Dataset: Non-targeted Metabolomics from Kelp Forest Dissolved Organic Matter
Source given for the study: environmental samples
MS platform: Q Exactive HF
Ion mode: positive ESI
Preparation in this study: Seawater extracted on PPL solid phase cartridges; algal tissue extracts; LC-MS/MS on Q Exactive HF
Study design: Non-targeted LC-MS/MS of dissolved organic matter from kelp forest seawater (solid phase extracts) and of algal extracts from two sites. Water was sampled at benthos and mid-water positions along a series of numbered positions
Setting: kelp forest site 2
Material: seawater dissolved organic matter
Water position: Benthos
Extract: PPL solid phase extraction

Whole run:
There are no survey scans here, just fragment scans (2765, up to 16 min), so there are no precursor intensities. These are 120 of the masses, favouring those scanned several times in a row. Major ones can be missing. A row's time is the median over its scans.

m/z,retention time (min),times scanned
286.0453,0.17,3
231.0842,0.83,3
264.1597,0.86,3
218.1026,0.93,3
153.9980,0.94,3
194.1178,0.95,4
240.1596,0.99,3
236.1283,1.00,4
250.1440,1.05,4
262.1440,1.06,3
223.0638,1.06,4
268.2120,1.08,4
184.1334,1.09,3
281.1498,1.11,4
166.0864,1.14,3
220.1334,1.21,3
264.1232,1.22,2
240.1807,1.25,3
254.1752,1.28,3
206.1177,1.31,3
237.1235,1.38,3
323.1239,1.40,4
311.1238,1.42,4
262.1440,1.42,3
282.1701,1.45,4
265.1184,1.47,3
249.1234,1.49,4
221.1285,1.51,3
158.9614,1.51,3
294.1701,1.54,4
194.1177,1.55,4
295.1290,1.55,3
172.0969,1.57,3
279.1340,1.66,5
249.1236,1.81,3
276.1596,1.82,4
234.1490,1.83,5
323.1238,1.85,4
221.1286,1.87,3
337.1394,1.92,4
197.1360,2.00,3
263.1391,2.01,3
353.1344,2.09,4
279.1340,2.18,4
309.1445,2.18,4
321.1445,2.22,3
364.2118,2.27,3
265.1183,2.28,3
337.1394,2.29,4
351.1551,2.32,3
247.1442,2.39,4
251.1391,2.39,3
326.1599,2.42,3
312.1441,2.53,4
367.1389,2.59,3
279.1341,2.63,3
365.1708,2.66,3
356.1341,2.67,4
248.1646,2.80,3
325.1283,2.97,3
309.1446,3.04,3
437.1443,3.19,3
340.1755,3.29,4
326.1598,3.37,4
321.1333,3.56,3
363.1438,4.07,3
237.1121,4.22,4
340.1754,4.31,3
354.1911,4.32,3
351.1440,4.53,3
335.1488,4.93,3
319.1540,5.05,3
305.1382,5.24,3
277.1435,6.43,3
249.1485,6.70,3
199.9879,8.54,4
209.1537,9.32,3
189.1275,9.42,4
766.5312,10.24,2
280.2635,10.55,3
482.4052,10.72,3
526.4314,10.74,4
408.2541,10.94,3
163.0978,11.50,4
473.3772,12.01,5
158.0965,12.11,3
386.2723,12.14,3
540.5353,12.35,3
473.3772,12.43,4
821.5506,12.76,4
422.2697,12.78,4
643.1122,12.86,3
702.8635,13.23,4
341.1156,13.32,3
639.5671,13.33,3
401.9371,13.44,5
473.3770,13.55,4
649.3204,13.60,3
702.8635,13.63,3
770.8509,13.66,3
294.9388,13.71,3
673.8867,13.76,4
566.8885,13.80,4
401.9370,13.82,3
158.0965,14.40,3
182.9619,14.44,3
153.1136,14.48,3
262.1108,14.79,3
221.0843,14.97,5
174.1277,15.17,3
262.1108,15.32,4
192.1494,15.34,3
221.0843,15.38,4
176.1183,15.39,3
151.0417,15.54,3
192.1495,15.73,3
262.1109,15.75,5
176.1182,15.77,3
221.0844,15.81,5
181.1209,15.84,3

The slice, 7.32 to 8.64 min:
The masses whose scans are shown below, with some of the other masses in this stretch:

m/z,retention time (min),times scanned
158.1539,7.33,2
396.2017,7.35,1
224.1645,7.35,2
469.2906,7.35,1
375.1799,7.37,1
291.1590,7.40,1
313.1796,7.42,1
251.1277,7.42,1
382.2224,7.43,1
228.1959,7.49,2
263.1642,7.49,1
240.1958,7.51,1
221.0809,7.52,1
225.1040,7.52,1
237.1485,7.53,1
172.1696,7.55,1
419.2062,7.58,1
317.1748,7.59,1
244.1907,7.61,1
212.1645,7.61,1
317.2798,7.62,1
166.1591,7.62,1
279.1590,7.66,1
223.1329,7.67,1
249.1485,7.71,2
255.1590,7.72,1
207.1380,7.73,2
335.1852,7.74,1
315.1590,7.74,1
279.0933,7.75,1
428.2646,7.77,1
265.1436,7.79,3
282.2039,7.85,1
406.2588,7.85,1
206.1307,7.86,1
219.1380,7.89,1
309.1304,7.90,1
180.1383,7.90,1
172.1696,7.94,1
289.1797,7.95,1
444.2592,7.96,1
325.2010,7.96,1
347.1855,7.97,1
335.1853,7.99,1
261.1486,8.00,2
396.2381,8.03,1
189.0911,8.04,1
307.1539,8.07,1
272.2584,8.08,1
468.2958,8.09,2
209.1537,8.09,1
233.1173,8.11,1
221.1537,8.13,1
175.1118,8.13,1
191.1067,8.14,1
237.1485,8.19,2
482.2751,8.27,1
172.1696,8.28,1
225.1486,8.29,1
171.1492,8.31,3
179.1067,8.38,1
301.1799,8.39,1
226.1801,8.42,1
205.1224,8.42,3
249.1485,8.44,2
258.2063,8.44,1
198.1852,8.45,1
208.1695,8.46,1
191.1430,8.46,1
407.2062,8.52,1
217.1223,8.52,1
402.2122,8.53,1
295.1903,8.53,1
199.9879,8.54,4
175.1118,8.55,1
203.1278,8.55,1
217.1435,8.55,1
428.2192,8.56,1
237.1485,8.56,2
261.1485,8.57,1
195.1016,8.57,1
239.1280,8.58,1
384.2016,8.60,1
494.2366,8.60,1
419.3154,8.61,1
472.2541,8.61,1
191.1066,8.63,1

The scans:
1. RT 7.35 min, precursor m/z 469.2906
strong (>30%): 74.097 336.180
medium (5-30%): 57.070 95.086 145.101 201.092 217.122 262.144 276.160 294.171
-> Tentative formulas, best first: C24H41N2O7+ 0.57. Under C24H41N2O7+: peaks explained: 336.180 C18H26NO5+, 294.171 C16H24NO4+, 276.160 C16H22NO3+, 262.144 C15H20NO3+, 217.122 C14H17O2+, 201.092 C13H13O2+, 145.101 C11H13+, 95.086 C7H11+, 74.097 C4H12N+, 57.070 C4H9+.

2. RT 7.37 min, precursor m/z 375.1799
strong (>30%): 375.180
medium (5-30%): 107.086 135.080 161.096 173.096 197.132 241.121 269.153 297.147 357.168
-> Likely formula C21H26O6 ([M+H]+, ion C21H27O6+).
Structure candidates for C21H26O6 [M+H]+, most likely first:
- Picrasin b, COC1=C(C)C2CC(=O)OC3CC4C(C)=CC(O)C(=O)C4(C)C(C1=O)C32C, p=0.23
- COC1=CC(C)C2CC3OC(=O)CC4C(C)=C(O)C(=O)C(C2(C)C1=O)C34C, p=0.03
- COC1=CC(C)C2CC3OC(=O)CC4C(C)=C(OC)C(=O)C(C34)C2(C)C1=O, p=0.03
- none of these, p=0.71
Peak formulas, by exact mass:
- 107.086 C8H11+
- 135.080 C9H11O+
- 161.096 C11H13O+
- 173.096 C12H13O+
- 197.132 C15H17+
- 375.180 C21H27O6+ precursor

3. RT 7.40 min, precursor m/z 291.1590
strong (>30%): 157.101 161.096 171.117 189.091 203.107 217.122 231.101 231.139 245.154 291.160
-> Composition C17H23O4+; not identified further.
Peak formulas, by exact mass:
- 157.101 C12H13+
- 161.096 C11H13O+
- 171.117 C13H15+
- 189.091 C12H13O2+
- 203.107 C13H15O2+ (C4H8O2 lost)
- 231.139 C15H19O2+ (C2H4O2 lost)
- 245.154 C16H21O2+ (CH2O2 lost)
- 291.160 C17H23O4+ precursor

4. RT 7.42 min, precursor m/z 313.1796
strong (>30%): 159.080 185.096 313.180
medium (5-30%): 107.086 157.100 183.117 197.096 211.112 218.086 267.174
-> Likely formula C20H24O3 ([M+H]+, ion C20H25O3+). Likely class: Prenol lipids.
Structure candidates, most likely first:
- C=C(C)c1ccc2c(c1)C(=O)CC1C(C)(C(=O)O)CCCC21C as [M+H]+ (in silico), p=0.09
- 15-Hydroxy-7-oxodehydroabietic acid, CC(C)(O)c1ccc2c(c1)C(=O)CC1C(C)(C(=O)O)CCCC21C as [M+H-H2O]+, p=0.08
- none of these, p=0.83
Peak formulas, by exact mass:
- 107.086 C8H11+
- 159.080 C11H11O+
- 183.117 C14H15+
- 185.096 C13H13O+
- 197.096 C14H13O+
- 211.112 C15H15O+
- 313.180 C20H25O3+ precursor

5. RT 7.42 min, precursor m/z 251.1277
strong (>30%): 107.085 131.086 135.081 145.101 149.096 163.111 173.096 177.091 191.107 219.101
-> Likely formula C14H18O4 ([M+H]+, ion C14H19O4+).
Peak formulas, by exact mass:
- 107.085 C8H11+
- 131.086 C10H11+
- 135.081 C9H11O+
- 145.101 C11H13+
- 149.096 C10H13O+
- 163.111 C11H15O+ (C3H4O3 lost)
- 173.096 C12H13O+ (C2H6O3 lost)
- 177.091 C11H13O2+ (C3H6O2 lost)
- 191.107 C12H15O2+ (C2H4O2 lost)

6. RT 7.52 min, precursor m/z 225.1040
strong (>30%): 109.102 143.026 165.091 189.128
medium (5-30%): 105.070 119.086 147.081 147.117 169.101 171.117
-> Likely formula C13H17ClO ([M+H]+, ion C13H18ClO+).
Peak formulas, by exact mass:
- 105.070 C8H9+
- 109.102 C8H13+
- 119.086 C9H11+
- 143.026 C7H8ClO+ (C6H10 lost)
- 147.081 C10H11O+ (C3H7Cl lost)
- 147.117 C11H15+ (C2H3ClO lost)
- 171.117 C13H15+
- 189.128 C13H17O+ (HCl lost)

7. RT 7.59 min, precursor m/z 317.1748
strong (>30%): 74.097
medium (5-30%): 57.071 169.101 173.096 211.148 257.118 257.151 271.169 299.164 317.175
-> Composition C19H25O4+; not identified further. Some main peaks are unassigned, so the spectrum may be mixed.

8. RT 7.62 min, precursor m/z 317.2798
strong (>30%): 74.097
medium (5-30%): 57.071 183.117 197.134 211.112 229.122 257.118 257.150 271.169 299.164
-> Fragments with one fitting formula: 74.097 C4H12N+. Tentative formulas, best first: C17H37N2O3+ 0.15.

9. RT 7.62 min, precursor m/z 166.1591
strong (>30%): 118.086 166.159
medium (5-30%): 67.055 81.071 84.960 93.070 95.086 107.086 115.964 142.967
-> Best ion formula, uncertain: C11H20N+. May be an in-source fragment.

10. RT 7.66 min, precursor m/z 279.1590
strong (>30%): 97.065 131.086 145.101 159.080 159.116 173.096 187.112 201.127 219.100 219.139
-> Likely formula C16H22O4 ([M+H]+, ion C16H23O4+).
Peak formulas, by exact mass:
- 97.065 C6H9O+
- 131.086 C10H11+
- 145.101 C11H13+
- 159.080 C11H11O+
- 159.116 C12H15+
- 173.096 C12H13O+
- 187.112 C13H15O+ (C3H8O3 lost)
- 219.139 C14H19O2+ (C2H4O2 lost)

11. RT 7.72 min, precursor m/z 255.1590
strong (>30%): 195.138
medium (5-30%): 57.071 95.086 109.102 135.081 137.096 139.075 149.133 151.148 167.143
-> Likely formula C14H22O4 ([M+H]+, ion C14H23O4+).
Peak formulas, by exact mass:
- 57.071 C4H9+
- 95.086 C7H11+
- 109.102 C8H13+
- 135.081 C9H11O+
- 137.096 C9H13O+
- 139.075 C8H11O2+
- 149.133 C11H17+
- 151.148 C11H19+
- 167.143 C11H19O+ (C3H4O3 lost)
- 195.138 C12H19O2+ (C2H4O2 lost)

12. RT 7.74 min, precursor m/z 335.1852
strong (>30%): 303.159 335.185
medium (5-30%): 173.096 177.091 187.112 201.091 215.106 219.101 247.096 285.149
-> Composition C19H27O5+; not identified further.
Peak formulas, by exact mass:
- 173.096 C12H13O+
- 177.091 C11H13O2+
- 187.112 C13H15O+
- 201.091 C13H13O2+
- 215.106 C14H15O2+
- 247.096 C14H15O4+ (C5H12O lost)
- 285.149 C18H21O3+
- 335.185 C19H27O5+ precursor

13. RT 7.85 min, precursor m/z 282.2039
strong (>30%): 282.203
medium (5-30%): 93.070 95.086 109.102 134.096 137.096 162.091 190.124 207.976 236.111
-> No confident match or formula.

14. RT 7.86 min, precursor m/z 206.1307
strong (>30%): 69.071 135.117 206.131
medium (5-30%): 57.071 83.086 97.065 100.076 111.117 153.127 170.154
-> Losses from the precursor: HCl to 170.154. Fragments with one fitting formula: 153.127 C10H17O+, 135.117 C10H15+, 111.117 C8H15+, 100.076 C5H10NO+, 97.065 C6H9O+, 83.086 C6H11+.

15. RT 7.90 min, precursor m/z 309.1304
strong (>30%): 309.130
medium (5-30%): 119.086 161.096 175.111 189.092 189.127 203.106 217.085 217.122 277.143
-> Likely formula C14H22O6 ([M+Na]+, ion C14H22NaO6+). Another ion of the same compound would help confirm this.
Peak formulas, by exact mass:
- 119.086 C9H11+
- 161.096 C11H13O+
- 175.111 C12H15O+
- 189.092 C12H13O2+
- 217.122 C14H17O2+
- 309.130 C14H22NaO6+ precursor

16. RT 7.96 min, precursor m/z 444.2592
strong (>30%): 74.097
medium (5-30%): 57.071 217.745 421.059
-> Fragments with one fitting formula: 74.097 C4H12N+. Tentative formulas, best first: C22H38NO8+ 0.29.

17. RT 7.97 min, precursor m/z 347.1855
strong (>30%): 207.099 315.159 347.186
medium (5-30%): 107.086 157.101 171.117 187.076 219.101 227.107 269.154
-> Composition C20H27O5+; not identified further.
Peak formulas, by exact mass:
- 107.086 C8H11+
- 157.101 C12H13+
- 171.117 C13H15+
- 187.076 C12H11O2+
- 227.107 C15H15O2+
- 269.154 C18H21O2+ (C2H6O3 lost)
- 315.159 C19H23O4+ (CH4O lost)
- 347.186 C20H27O5+ precursor

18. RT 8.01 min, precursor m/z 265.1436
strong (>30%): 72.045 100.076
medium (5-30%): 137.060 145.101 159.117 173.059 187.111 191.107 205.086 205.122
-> Composition C15H21O4+; not identified further. Some main peaks are unassigned, so the spectrum may be mixed.

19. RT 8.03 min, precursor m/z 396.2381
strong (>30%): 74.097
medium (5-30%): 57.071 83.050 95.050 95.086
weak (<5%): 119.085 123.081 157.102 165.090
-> Best ion formula, uncertain: C21H34NO6+.
Peak formulas, by exact mass:
- 57.071 C4H9+
- 74.097 C4H12N+
- 83.050 C5H7O+
- 95.050 C6H7O+
- 95.086 C7H11+
- 119.085 C9H11+
- 123.081 C8H11O+
- 157.102 C12H13+

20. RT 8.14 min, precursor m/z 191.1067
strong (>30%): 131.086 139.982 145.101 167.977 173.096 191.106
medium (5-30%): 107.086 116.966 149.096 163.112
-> Composition C12H15O2+; not identified further.
Peak formulas, by exact mass:
- 107.086 C8H11+ (C4H4O2 lost)
- 131.086 C10H11+ (C2H4O2 lost)
- 145.101 C11H13+ (CH2O2 lost)
- 149.096 C10H13O+ (C2H2O lost)
- 163.112 C11H15O+ (CO lost)
- 173.096 C12H13O+ (H2O lost)
- 191.106 C12H15O2+ precursor

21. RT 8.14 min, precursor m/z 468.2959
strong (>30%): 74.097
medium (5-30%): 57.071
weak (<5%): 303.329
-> Best ion formula, uncertain: C25H42NO7+. A better scan would help confirm this.
Peak formulas, by exact mass:
- 57.071 C4H9+
- 74.097 C4H12N+

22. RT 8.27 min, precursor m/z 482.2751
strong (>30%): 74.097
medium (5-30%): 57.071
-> Fragments with one fitting formula: 74.097 C4H12N+. Tentative formulas, best first: C25H40NO8+ 0.43.

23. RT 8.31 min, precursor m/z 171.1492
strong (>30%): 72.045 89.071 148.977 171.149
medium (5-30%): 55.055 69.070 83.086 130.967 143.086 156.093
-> Tentatively 3-Cyclohexyl-1,1-dimethylurea, CN(C)C(=O)NC1CCCCC1 (C9H18N2O, [M+H]+).
Structure candidates for C9H18N2O [M+H]+, most likely first:
- 3-Cyclohexyl-1,1-dimethylurea, CN(C)C(=O)NC1CCCCC1, p=0.54
- none of these, p=0.46
Peak formulas, by exact mass:
- 55.055 C4H7+
- 69.070 C5H9+
- 72.045 C3H6NO+ (C6H13N lost)
- 83.086 C6H11+ (C3H8N2O lost)
- 89.071 C3H9N2O+ (C6H10 lost)
- 171.149 C9H19N2O+ precursor

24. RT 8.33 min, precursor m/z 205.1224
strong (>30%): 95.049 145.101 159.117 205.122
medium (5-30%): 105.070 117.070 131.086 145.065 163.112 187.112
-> Composition C13H17O2+; not identified further.
Peak formulas, by exact mass:
- 95.049 C6H7O+
- 105.070 C8H9+
- 117.070 C9H9+ (C4H8O2 lost)
- 131.086 C10H11+ (C3H6O2 lost)
- 145.065 C10H9O+ (C3H8O lost)
- 145.101 C11H13+ (C2H4O2 lost)
- 159.117 C12H15+ (CH2O2 lost)
- 163.112 C11H15O+ (C2H2O lost)
- 187.112 C13H15O+ (H2O lost)
- 205.122 C13H17O2+ precursor

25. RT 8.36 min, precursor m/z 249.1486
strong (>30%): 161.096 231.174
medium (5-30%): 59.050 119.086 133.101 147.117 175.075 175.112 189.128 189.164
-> Likely formula C15H20O3 ([M+H]+, ion C15H21O3+).
Peak formulas, by exact mass:
- 59.050 C3H7O+
- 119.086 C9H11+
- 133.101 C10H13+
- 147.117 C11H15+
- 161.096 C11H13O+ (C4H8O2 lost)
- 175.075 C11H11O2+ (C4H10O lost)
- 175.112 C12H15O+ (C3H6O2 lost)
- 189.128 C13H17O+ (C2H4O2 lost)

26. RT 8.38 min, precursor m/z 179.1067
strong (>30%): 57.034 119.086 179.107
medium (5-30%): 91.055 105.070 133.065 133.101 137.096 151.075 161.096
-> Likely formula C11H14O2 ([M+H]+, ion C11H15O2+).
Structure candidates for C11H14O2 [M+H]+, most likely first:
- 5-phenylvaleric acid, O=C(O)CCCCc1ccccc1, p=0.05
- 1-phenylethyl propionate, CCC(=O)OC(C)c1ccccc1, p=0.05
- none of these, p=0.90
Peak formulas, by exact mass:
- 57.034 C3H5O+
- 91.055 C7H7+ (C4H8O2 lost)
- 105.070 C8H9+ (C3H6O2 lost)
- 119.086 C9H11+ (C2H4O2 lost)
- 133.065 C9H9O+ (C2H6O lost)
- 133.101 C10H13+ (CH2O2 lost)
- 137.096 C9H13O+ (C2H2O lost)
- 151.075 C9H11O2+ (C2H4 lost)
- 161.096 C11H13O+ (H2O lost)
- 179.107 C11H15O2+ precursor

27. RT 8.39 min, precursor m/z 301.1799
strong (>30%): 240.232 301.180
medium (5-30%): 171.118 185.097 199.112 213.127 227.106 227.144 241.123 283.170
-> Composition C19H25O3+; not identified further.
Peak formulas, by exact mass:
- 171.118 C13H15+
- 185.097 C13H13O+
- 199.112 C14H15O+
- 213.127 C15H17O+ (C4H8O2 lost)
- 227.144 C16H19O+ (C3H6O2 lost)
- 241.123 C16H17O2+ (C3H8O lost)
- 283.170 C19H23O2+ (H2O lost)
- 301.180 C19H25O3+ precursor

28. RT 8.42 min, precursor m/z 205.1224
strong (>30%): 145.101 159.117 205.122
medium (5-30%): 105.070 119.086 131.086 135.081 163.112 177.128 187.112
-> Composition C13H17O2+; not identified further.
Peak formulas, by exact mass:
- 105.070 C8H9+
- 119.086 C9H11+ (C4H6O2 lost)
- 131.086 C10H11+ (C3H6O2 lost)
- 135.081 C9H11O+ (C4H6O lost)
- 145.101 C11H13+ (C2H4O2 lost)
- 159.117 C12H15+ (CH2O2 lost)
- 163.112 C11H15O+ (C2H2O lost)
- 177.128 C12H17O+ (CO lost)
- 187.112 C13H15O+ (H2O lost)
- 205.122 C13H17O2+ precursor

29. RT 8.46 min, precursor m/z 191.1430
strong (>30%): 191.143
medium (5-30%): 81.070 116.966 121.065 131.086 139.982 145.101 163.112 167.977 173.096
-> Composition C13H19O+; not identified further.
Peak formulas, by exact mass:
- 81.070 C6H9+
- 121.065 C8H9O+ (C5H10 lost)
- 131.086 C10H11+ (C3H8O lost)
- 145.101 C11H13+ (C2H6O lost)
- 163.112 C11H15O+ (C2H4 lost)
- 191.143 C13H19O+ precursor

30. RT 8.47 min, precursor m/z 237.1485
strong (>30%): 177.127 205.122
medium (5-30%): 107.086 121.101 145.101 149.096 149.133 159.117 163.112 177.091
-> Likely formula C14H20O3 ([M+H]+, ion C14H21O3+).
Peak formulas, by exact mass:
- 107.086 C8H11+
- 121.101 C9H13+
- 145.101 C11H13+ (C3H8O3 lost)
- 149.096 C10H13O+ (C4H8O2 lost)
- 149.133 C11H17+ (C3H4O3 lost)
- 159.117 C12H15+ (C2H6O3 lost)
- 163.112 C11H15O+ (C3H6O2 lost)
- 177.091 C11H13O2+ (C3H8O lost)
- 177.127 C12H17O+ (C2H4O2 lost)
- 205.122 C13H17O2+ (CH4O lost)

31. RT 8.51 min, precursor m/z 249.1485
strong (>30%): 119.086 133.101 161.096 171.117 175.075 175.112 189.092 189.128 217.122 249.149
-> Composition C15H21O3+; not identified further.
Peak formulas, by exact mass:
- 119.086 C9H11+
- 133.101 C10H13+
- 161.096 C11H13O+ (C4H8O2 lost)
- 171.117 C13H15+ (C2H6O3 lost)
- 175.075 C11H11O2+ (C4H10O lost)
- 175.112 C12H15O+ (C3H6O2 lost)
- 189.092 C12H13O2+ (C3H8O lost)
- 189.128 C13H17O+ (C2H4O2 lost)
- 217.122 C14H17O2+ (CH4O lost)
- 249.149 C15H21O3+ precursor

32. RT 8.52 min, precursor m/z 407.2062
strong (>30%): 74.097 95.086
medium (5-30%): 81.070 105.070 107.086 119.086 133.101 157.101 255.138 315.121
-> Best ion formula, uncertain: C22H31O7+.
Peak formulas, by exact mass:
- 81.070 C6H9+
- 95.086 C7H11+
- 105.070 C8H9+
- 107.086 C8H11+
- 119.086 C9H11+
- 133.101 C10H13+
- 157.101 C12H13+
- 255.138 C17H19O2+

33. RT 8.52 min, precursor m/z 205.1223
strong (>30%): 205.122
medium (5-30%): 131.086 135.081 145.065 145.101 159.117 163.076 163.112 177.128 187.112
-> Composition C13H17O2+; not identified further.
Peak formulas, by exact mass:
- 131.086 C10H11+ (C3H6O2 lost)
- 135.081 C9H11O+ (C4H6O lost)
- 145.065 C10H9O+ (C3H8O lost)
- 145.101 C11H13+ (C2H4O2 lost)
- 159.117 C12H15+ (CH2O2 lost)
- 163.076 C10H11O2+ (C3H6 lost)
- 163.112 C11H15O+ (C2H2O lost)
- 177.128 C12H17O+ (CO lost)
- 187.112 C13H15O+ (H2O lost)
- 205.122 C13H17O2+ precursor

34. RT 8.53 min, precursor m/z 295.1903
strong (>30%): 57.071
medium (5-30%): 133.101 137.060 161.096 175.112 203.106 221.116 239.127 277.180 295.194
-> [M+H]+ of C17H26O4; a weak lead is CC(C)(C)C1=CC(O)(CCC(=O)O)C=C(C(C)(C)C)C1=O or something close to it.
Structure candidates for C17H26O4 [M+H]+, most likely first:
- CC(C)(C)C1=CC(O)(CCC(=O)O)C=C(C(C)(C)C)C1=O, p=0.24
- none of these, p=0.76
Peak formulas, by exact mass:
- 57.071 C4H9+
- 133.101 C10H13+
- 137.060 C8H9O2+
- 161.096 C11H13O+
- 175.112 C12H15O+
- 277.180 C17H25O3+ (H2O lost)
- 295.194 C17H27O4+ precursor

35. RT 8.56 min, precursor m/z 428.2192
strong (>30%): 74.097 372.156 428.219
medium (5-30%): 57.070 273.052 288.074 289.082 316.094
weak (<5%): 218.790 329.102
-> Fragments with one fitting formula: 74.097 C4H12N+, 57.070 C4H9+.

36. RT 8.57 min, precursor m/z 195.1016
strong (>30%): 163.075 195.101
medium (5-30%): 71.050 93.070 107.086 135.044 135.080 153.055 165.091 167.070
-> Composition C11H15O3+; not identified further.
Peak formulas, by exact mass:
- 71.050 C4H7O+
- 93.070 C7H9+
- 107.086 C8H11+ (C3H4O3 lost)
- 135.044 C8H7O2+ (C3H8O lost)
- 135.080 C9H11O+ (C2H4O2 lost)
- 153.055 C8H9O3+ (C3H6 lost)
- 163.075 C10H11O2+ (CH4O lost)
- 165.091 C10H13O2+ (CH2O lost)
- 167.070 C9H11O3+ (C2H4 lost)
- 195.101 C11H15O3+ precursor

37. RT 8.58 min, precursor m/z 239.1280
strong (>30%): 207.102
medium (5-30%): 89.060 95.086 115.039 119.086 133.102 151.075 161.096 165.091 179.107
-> Likely formula C13H18O4 ([M+H]+, ion C13H19O4+).
Peak formulas, by exact mass:
- 89.060 C4H9O2+
- 95.086 C7H11+
- 115.039 C5H7O3+
- 119.086 C9H11+
- 133.102 C10H13+
- 151.075 C9H11O2+ (C4H8O2 lost)
- 161.096 C11H13O+ (C2H6O3 lost)
- 165.091 C10H13O2+ (C3H6O2 lost)
- 179.107 C11H15O2+ (C2H4O2 lost)
- 207.102 C12H15O3+ (CH4O lost)

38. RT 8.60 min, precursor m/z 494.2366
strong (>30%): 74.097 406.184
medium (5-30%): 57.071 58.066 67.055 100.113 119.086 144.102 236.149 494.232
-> Fragments with one fitting formula: 144.102 C7H14NO2+, 119.086 C9H11+, 100.113 C6H14N+, 74.097 C4H12N+, 67.055 C5H7+, 58.066 C3H8N+. Tentative formulas, best first: C29H36NO4S+ 0.08.

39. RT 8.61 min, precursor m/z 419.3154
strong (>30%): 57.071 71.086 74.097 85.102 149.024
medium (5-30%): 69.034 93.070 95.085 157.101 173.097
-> Likely formula C26H42O4 ([M+H]+, ion C26H43O4+).
Peak formulas, by exact mass:
- 57.071 C4H9+
- 69.034 C4H5O+
- 71.086 C5H11+
- 85.102 C6H13+
- 93.070 C7H9+
- 95.085 C7H11+
- 149.024 C8H5O3+
- 157.101 C12H13+
- 173.097 C12H13O+

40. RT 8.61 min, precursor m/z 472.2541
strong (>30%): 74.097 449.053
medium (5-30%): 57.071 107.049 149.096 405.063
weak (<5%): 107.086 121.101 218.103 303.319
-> Fragments with one fitting formula: 149.096 C10H13O+, 107.049 C7H7O+, 74.097 C4H12N+.

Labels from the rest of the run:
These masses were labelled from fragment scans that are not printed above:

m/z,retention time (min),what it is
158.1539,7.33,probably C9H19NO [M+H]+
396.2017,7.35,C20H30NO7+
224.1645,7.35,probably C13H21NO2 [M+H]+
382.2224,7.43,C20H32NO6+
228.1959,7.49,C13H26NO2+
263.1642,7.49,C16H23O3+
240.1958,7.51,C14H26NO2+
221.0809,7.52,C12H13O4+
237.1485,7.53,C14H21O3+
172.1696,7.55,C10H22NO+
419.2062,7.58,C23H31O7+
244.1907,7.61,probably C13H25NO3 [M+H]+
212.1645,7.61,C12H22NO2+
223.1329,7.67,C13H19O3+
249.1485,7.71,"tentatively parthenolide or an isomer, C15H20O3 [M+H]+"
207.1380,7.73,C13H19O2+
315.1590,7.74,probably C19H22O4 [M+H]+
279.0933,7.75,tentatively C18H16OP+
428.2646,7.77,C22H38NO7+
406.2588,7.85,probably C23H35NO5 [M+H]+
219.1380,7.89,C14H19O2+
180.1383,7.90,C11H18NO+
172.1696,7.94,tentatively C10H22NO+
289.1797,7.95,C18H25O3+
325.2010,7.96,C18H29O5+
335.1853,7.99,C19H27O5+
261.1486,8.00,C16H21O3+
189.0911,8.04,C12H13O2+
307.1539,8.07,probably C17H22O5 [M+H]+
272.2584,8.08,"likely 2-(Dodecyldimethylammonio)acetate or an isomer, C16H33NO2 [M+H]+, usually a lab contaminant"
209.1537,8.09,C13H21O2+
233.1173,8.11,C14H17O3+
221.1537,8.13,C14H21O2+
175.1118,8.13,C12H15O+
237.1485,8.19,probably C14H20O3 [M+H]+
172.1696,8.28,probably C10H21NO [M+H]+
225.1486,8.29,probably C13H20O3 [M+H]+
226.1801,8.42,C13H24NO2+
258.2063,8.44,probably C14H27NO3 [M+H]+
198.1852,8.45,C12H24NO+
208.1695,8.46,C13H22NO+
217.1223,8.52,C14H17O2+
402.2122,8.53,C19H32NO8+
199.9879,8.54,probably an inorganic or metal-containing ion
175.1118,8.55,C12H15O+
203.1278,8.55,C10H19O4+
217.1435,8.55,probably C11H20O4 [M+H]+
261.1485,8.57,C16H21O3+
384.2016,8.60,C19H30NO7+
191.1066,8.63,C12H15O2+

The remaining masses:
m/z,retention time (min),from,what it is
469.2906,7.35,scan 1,not assigned
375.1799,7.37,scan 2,probably C21H26O6 [M+H]+
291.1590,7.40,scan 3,C17H23O4+
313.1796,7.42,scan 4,probably C20H24O3 [M+H]+
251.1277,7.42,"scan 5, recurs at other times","probably C14H18O4 [M+H]+ (perhaps background, or a peak's tail)"
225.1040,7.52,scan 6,probably C13H17ClO [M+H]+
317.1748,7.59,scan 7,probably C19H25O4+ (the spectrum may be mixed)
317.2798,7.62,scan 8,not assigned
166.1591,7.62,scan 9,tentatively C11H20N+
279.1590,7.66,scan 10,probably C16H22O4 [M+H]+
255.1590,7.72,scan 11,probably C14H22O4 [M+H]+
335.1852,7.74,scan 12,C19H27O5+
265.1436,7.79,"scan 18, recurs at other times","probably C15H21O4+ (the spectrum may be mixed) (perhaps background, or a peak's tail)"
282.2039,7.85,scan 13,not assigned
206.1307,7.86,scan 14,not assigned
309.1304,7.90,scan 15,probably C14H22O6 [M+Na]+
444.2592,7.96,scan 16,not assigned
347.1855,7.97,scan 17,C20H27O5+
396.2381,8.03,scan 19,tentatively C21H34NO6+
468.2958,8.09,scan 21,tentatively C25H42NO7+
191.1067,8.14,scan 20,C12H15O2+
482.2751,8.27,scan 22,not assigned
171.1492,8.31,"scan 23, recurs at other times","tentatively 3-Cyclohexyl-1,1-dimethylurea, C9H18N2O [M+H]+ (perhaps background, or a peak's tail)"
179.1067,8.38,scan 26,probably C11H14O2 [M+H]+
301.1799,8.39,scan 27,C19H25O3+
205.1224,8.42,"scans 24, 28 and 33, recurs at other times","C13H17O2+ (perhaps background, or a peak's tail)"
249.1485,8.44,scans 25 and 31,probably C15H20O3 [M+H]+
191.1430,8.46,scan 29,C13H19O+
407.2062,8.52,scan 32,tentatively C22H31O7+
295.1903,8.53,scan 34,"tentatively CC(C)(C)C1=CC(O)(CCC(=O)O)C=C(C(C)(C)C)C1=O or an isomer, C17H26O4 [M+H]+, usually a lab contaminant"
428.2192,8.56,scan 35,not assigned
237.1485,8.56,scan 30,probably C14H20O3 [M+H]+
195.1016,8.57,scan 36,C11H15O3+
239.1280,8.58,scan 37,probably C13H18O4 [M+H]+
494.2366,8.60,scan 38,not assigned
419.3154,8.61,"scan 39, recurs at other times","probably C26H42O4 [M+H]+ (perhaps background, or a peak's tail)"
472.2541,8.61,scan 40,not assigned